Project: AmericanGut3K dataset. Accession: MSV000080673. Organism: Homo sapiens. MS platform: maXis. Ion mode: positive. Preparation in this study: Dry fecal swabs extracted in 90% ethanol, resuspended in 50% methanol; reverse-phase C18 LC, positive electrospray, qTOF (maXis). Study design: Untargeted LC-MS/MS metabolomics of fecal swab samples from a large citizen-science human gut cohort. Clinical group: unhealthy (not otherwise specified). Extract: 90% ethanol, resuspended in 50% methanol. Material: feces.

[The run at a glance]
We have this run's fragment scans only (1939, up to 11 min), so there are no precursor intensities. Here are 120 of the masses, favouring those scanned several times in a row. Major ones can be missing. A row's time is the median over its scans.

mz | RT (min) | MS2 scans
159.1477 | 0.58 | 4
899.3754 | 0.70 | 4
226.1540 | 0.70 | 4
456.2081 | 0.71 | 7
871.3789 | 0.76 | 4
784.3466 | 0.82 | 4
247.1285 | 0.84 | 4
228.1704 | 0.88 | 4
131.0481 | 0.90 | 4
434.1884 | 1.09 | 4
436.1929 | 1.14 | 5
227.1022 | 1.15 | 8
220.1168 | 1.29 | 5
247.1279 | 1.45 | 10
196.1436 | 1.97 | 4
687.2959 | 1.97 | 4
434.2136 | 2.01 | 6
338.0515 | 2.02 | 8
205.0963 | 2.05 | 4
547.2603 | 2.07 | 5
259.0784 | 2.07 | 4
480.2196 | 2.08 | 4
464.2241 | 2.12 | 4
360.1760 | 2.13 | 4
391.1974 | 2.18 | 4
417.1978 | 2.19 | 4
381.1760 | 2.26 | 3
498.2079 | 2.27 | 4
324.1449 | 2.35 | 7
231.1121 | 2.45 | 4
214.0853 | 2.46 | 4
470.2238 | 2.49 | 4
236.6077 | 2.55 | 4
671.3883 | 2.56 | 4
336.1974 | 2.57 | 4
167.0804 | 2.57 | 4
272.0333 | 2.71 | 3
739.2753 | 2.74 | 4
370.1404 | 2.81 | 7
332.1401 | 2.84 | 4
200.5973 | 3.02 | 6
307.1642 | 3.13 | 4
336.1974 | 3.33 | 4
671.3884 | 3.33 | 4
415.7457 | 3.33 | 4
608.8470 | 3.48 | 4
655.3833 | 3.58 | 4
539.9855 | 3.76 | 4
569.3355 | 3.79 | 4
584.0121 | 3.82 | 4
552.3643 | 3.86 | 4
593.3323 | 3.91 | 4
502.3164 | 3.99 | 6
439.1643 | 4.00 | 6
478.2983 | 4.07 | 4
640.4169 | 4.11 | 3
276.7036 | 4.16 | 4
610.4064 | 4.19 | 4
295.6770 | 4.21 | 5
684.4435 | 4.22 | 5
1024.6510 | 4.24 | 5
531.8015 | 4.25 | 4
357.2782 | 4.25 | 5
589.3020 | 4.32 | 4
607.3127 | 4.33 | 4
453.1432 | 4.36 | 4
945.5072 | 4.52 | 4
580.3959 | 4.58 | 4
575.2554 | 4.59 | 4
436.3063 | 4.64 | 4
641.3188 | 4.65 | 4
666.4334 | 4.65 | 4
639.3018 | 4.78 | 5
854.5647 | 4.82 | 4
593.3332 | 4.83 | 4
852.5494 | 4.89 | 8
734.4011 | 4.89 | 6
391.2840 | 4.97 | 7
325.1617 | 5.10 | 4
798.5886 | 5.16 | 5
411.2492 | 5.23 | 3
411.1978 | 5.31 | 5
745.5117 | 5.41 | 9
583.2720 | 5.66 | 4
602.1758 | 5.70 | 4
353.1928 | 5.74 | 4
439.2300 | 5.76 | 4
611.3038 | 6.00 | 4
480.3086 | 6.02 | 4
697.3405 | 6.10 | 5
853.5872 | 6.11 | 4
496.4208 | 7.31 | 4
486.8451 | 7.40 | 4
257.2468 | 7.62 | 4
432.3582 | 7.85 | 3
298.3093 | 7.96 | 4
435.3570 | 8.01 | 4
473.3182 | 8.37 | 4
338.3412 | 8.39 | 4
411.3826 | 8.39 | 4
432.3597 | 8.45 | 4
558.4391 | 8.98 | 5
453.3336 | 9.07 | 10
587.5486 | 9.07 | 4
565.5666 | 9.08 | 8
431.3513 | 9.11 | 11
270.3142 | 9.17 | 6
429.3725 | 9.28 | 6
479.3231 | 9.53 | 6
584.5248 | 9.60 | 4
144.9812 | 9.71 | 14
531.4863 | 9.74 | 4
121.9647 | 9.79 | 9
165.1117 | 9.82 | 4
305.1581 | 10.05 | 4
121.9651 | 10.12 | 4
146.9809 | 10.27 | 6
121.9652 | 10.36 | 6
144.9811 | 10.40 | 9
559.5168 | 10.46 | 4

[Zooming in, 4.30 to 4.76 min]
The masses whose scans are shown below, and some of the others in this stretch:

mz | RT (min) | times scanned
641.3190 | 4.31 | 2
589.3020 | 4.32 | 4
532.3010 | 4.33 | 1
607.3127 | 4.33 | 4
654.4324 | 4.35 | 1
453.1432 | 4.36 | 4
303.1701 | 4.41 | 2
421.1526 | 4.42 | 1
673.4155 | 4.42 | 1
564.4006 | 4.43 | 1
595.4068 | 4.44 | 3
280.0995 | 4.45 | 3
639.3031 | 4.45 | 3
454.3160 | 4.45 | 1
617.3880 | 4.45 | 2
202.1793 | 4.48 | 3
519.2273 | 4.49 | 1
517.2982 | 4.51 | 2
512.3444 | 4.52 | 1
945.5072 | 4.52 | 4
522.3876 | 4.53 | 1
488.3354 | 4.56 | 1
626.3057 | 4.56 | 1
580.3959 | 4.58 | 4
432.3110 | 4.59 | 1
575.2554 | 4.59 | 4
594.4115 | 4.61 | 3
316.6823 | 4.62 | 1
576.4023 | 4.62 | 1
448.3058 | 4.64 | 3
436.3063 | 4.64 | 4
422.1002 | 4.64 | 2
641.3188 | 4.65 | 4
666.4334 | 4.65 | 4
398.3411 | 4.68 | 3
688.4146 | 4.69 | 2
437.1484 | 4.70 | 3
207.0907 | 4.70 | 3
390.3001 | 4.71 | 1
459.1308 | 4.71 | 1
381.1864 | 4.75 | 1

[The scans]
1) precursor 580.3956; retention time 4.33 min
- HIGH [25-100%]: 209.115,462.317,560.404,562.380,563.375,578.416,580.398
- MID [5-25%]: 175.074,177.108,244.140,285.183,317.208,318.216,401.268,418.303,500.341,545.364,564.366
Losses from the precursor: H2O to 562.380.

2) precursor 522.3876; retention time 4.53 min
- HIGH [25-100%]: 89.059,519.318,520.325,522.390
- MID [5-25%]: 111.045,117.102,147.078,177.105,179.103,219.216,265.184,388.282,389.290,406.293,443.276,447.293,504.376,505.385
Losses from the precursor: H2O to 504.376. Fragments with one fitting formula: 117.102 C5H13N2O+, 89.059 C4H9O2+. Commonly read as 89.059 (polyethylene glycol unit), though other structures fit.

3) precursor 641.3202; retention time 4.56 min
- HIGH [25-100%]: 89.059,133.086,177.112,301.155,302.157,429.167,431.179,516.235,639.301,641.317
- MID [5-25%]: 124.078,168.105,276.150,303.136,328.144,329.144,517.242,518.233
Fragments with one fitting formula: 89.059 C4H9O2+. Commonly read as 89.059 (polyethylene glycol unit), though other structures fit. Formula candidates: C30H49N4O9S+, score 0.10.

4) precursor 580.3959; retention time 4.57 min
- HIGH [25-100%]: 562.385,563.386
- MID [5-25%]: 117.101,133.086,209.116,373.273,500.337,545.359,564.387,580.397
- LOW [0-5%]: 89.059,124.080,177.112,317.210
Losses from the precursor: H2O to 562.385. Fragments with one fitting formula: 117.101 C5H13N2O+. Formula candidates: C31H54N3O7+, score 0.27.

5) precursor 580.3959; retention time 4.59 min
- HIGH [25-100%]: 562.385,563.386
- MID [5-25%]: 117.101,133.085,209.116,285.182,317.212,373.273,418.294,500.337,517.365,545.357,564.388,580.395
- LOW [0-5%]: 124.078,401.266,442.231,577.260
Losses from the precursor: H2O to 562.385, H2O + NH3 to 545.357. Fragments with one fitting formula: 117.101 C5H13N2O+. Formula candidates: C31H54N3O7+, score 0.22.

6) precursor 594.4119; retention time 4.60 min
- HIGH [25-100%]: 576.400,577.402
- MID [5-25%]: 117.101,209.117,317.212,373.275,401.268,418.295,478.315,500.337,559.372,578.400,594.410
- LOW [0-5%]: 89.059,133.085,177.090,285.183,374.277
Losses from the precursor: H2O to 576.400. Fragments with one fitting formula: 117.101 C5H13N2O+. Formula candidates: C32H56N3O7+, score 0.22.

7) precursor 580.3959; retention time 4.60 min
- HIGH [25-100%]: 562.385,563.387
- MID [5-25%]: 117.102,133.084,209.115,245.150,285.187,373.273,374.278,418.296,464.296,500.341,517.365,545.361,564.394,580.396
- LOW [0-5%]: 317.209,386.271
Losses from the precursor: H2O to 562.385. Fragments with one fitting formula: 117.102 C5H13N2O+.

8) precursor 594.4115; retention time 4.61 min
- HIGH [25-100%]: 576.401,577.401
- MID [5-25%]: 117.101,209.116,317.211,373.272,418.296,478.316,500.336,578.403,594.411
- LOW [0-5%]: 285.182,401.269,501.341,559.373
Losses from the precursor: H2O to 576.401. Fragments with one fitting formula: 117.101 C5H13N2O+. Formula candidates: C32H56N3O7+, score 0.29.

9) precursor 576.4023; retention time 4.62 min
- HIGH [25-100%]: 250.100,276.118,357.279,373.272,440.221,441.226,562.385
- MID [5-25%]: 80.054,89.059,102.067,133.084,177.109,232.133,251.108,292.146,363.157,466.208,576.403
Fragments with one fitting formula: 89.059 C4H9O2+. Commonly read as 89.059 (polyethylene glycol unit), though other structures fit.

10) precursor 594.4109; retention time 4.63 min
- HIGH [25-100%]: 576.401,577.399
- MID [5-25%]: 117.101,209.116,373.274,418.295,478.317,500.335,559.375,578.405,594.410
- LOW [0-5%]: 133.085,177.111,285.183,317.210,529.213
Losses from the precursor: H2O to 576.401. Fragments with one fitting formula: 117.101 C5H13N2O+.

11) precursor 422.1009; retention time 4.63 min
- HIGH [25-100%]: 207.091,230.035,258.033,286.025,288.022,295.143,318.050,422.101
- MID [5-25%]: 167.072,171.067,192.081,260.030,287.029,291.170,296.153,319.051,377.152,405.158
[M+H]+ of C20H20ClNO7, probably O-Des[2-aminoethyl]-O-carboxymethyl dehydroamlodipine, CCOC(=O)c1c(COCC(=O)O)nc(C)c(C(=O)OC)c1-c1ccccc1Cl. Confidence 0.85. Class: Benzene and substituted derivatives.
Assigned peaks: m/z 192.081 C14H10N+; m/z 207.091 C13H16Cl+; m/z 230.035 C13H9ClNO+ (loss of C7H12O6); m/z 260.030 C10H11ClNO5+ (loss of C10H10O2); m/z 286.025 C15H9ClNO3+ (loss of C5H12O4); m/z 318.050 C16H13ClNO4+ (loss of C4H8O3); m/z 422.101 C20H21ClNO7+ (precursor)
Ranked candidates for C20H20ClNO7 [M+H]+: O-Des[2-aminoethyl]-O-carboxymethyl dehydroamlodipine, CCOC(=O)c1c(COCC(=O)O)nc(C)c(C(=O)OC)c1-c1ccccc1Cl (0.85); something else (0.15)

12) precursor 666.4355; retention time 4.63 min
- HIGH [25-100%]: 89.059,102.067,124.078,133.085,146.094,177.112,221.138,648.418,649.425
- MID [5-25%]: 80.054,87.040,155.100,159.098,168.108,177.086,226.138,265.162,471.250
Losses from the precursor: H2O to 648.418. Fragments with one fitting formula: 89.059 C4H9O2+. Commonly read as 89.059 (polyethylene glycol unit), though other structures fit.

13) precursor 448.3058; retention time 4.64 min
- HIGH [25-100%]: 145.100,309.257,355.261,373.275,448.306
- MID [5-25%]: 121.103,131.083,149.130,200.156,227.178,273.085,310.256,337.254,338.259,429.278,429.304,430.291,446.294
Best ion formula, uncertain: C26H42NO5+. Confidence 0.80. Class: Steroids and steroid derivatives.
Assigned peaks: m/z 145.100 C11H13+; m/z 149.130 C11H17+; m/z 227.178 C17H23+; m/z 309.257 C23H33+ (loss of C3H9NO5); m/z 355.261 C24H35O2+ (loss of C2H7NO3); m/z 430.291 C26H40NO4+ (loss of H2O); m/z 448.306 C26H42NO5+ (precursor)

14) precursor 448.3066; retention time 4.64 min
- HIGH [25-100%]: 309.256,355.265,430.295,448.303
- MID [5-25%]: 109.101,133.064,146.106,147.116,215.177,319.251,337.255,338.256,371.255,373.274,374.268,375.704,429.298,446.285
Best ion formula, uncertain: C26H42NO5+. Confidence 0.80.
Assigned peaks: m/z 109.101 C8H13+; m/z 133.064 C9H9O+; m/z 147.116 C11H15+; m/z 215.177 C16H23+; m/z 309.256 C23H33+ (loss of C3H9NO5); m/z 371.255 C24H35O3+ (loss of C2H7NO2); m/z 373.274 C24H37O3+ (loss of C2H5NO2); m/z 374.268 C23H36NO3+ (loss of C3H6O2); m/z 430.295 C26H40NO4+ (loss of H2O); m/z 448.303 C26H42NO5+ (precursor)

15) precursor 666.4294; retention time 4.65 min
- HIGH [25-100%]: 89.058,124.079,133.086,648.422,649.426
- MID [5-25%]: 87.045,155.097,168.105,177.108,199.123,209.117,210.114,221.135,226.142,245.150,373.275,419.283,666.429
Fragments with one fitting formula: 89.058 C4H9O2+, 87.045 C4H7O2+. Commonly read as 89.058 (polyethylene glycol unit), though other structures fit.

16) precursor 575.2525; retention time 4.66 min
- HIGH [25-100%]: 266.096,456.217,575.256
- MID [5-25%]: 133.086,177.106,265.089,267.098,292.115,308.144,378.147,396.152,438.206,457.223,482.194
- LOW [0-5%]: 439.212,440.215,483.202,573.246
C33H36FN2O6+; most likely C33H35FN2O6 as [M+H]+. No structure assigned. Confidence 0.97. Class: Pyrroles.
Assigned peaks: m/z 177.106 C12H14F+; m/z 575.256 C33H36FN2O6+ (precursor)

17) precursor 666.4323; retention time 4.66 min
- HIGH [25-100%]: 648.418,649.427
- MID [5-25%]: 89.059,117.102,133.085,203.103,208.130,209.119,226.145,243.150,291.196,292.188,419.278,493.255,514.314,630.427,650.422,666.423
Losses from the precursor: H2O to 648.418. Fragments with one fitting formula: 117.102 C5H13N2O+, 89.059 C4H9O2+. Commonly read as 89.059 (polyethylene glycol unit), though other structures fit.

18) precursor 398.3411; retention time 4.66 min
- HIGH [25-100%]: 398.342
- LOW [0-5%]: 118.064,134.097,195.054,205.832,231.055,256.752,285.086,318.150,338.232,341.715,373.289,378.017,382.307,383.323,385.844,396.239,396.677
Best ion formula, uncertain: C27H44NO+. A better scan would help confirm this.

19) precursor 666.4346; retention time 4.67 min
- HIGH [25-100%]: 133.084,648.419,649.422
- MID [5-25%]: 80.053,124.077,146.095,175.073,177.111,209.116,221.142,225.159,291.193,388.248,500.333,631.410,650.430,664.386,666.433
Losses from the precursor: H2O to 648.419.

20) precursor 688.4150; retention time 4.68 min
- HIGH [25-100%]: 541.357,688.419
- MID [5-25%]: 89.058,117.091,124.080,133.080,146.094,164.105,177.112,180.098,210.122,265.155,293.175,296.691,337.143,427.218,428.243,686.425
Fragments with one fitting formula: 89.058 C4H9O2+. Commonly read as 89.058 (polyethylene glycol unit), though other structures fit.

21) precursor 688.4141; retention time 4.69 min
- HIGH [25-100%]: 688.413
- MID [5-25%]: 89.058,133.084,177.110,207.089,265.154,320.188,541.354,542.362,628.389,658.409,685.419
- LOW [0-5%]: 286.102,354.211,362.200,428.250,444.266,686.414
Losses from the precursor: C2H4O2 to 628.389.

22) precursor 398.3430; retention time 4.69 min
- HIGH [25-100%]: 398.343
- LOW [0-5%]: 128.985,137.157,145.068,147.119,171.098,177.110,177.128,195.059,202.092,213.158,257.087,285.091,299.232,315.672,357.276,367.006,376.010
Best ion formula, uncertain: C27H44NO+. A better scan would help confirm this.

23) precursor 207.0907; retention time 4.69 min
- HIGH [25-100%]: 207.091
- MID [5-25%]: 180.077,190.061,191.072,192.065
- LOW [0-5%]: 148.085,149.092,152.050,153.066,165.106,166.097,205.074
The ion is C14H11N2+. A better scan would help confirm this.

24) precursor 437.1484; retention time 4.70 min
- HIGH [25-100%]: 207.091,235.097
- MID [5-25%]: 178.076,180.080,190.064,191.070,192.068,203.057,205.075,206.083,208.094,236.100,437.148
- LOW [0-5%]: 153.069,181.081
Level 2: Losartan carboxylic acid | C22H21ClN6O2 | [M+H]+ | CCCCc1nc(Cl)c(C(=O)O)n1Cc1ccc(-c2ccccc2-c2nn[nH]n2)cc1. (Benzenoids > Benzene and substituted derivatives).
Assigned peaks: m/z 153.069 C12H9+; m/z 180.080 C13H10N+; m/z 190.064 C14H8N+; m/z 203.057 C8H12ClN2O2+ from *n1c(CCCC)nc(Cl)c1C(=O)O; m/z 205.075 C14H9N2+; m/z 437.148 C22H22ClN6O2+ (precursor)

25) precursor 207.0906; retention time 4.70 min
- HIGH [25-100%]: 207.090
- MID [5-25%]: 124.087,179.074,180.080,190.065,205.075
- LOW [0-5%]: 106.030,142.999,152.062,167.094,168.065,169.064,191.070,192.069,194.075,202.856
C14H11N2+; most likely C14H10N2 as [M+H]+. No structure assigned.

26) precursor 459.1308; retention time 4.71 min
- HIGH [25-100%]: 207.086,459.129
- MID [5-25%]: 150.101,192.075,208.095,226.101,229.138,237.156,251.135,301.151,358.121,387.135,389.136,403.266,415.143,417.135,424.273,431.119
Elutes with scan 24, and together they fit one molecule, C22H21ClN6O2, as [M+H]+ there and [M+Na]+ here. That would make the ion C22H21ClN6NaO2+.

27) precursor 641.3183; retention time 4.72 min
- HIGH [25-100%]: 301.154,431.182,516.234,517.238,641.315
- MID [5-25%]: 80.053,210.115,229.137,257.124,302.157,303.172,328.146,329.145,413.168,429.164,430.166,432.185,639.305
Formula candidates: C38H45N2O7+, score 0.14; C30H49N4O9S+, score 0.08.

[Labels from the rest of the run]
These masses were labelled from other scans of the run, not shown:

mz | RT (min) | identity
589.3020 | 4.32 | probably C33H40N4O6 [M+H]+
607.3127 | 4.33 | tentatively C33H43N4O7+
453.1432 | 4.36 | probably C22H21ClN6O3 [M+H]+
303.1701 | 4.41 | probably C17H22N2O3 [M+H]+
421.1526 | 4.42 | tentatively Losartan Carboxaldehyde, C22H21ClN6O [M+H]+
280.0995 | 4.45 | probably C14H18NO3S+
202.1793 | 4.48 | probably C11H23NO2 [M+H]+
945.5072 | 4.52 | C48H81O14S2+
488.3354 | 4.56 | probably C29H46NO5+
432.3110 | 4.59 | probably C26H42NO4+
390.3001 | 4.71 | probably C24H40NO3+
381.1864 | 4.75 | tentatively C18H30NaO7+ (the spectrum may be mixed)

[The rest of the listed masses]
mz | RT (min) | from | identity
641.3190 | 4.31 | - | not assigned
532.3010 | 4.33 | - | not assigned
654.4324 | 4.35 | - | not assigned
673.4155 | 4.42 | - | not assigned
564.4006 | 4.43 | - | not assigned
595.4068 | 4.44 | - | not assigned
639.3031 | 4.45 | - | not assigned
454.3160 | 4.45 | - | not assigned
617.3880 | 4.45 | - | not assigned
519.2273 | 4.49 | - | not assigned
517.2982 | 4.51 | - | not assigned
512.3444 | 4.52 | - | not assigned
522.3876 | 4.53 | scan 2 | not assigned
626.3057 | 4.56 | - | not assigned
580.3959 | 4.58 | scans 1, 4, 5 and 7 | not assigned
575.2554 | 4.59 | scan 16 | probably C33H35FN2O6 [M+H]+
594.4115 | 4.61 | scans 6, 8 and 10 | not assigned
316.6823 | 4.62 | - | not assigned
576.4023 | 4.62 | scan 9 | not assigned
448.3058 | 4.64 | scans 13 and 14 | tentatively C26H42NO5+
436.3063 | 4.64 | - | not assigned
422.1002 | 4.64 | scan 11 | likely O-Des[2-aminoethyl]-O-carboxymethyl dehydroamlodipine, C20H20ClNO7 [M+H]+
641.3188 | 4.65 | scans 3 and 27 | not assigned
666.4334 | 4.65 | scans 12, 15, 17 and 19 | not assigned
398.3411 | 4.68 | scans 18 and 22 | tentatively C27H44NO+
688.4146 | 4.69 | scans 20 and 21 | not assigned
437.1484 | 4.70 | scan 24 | putatively Losartan carboxylic acid, C22H21ClN6O2 [M+H]+
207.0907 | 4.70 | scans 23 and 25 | probably C14H10N2 [M+H]+
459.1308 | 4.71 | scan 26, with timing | probably [M+Na]+ of the molecule that gives 437.1484 (putatively Losartan carboxylic acid)

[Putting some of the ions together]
- At 4.70 min, 2 masses probably come from one molecule, putatively Losartan carboxylic acid (C22H21ClN6O2): 437.1484 [M+H]+ and 459.1308 [M+Na]+.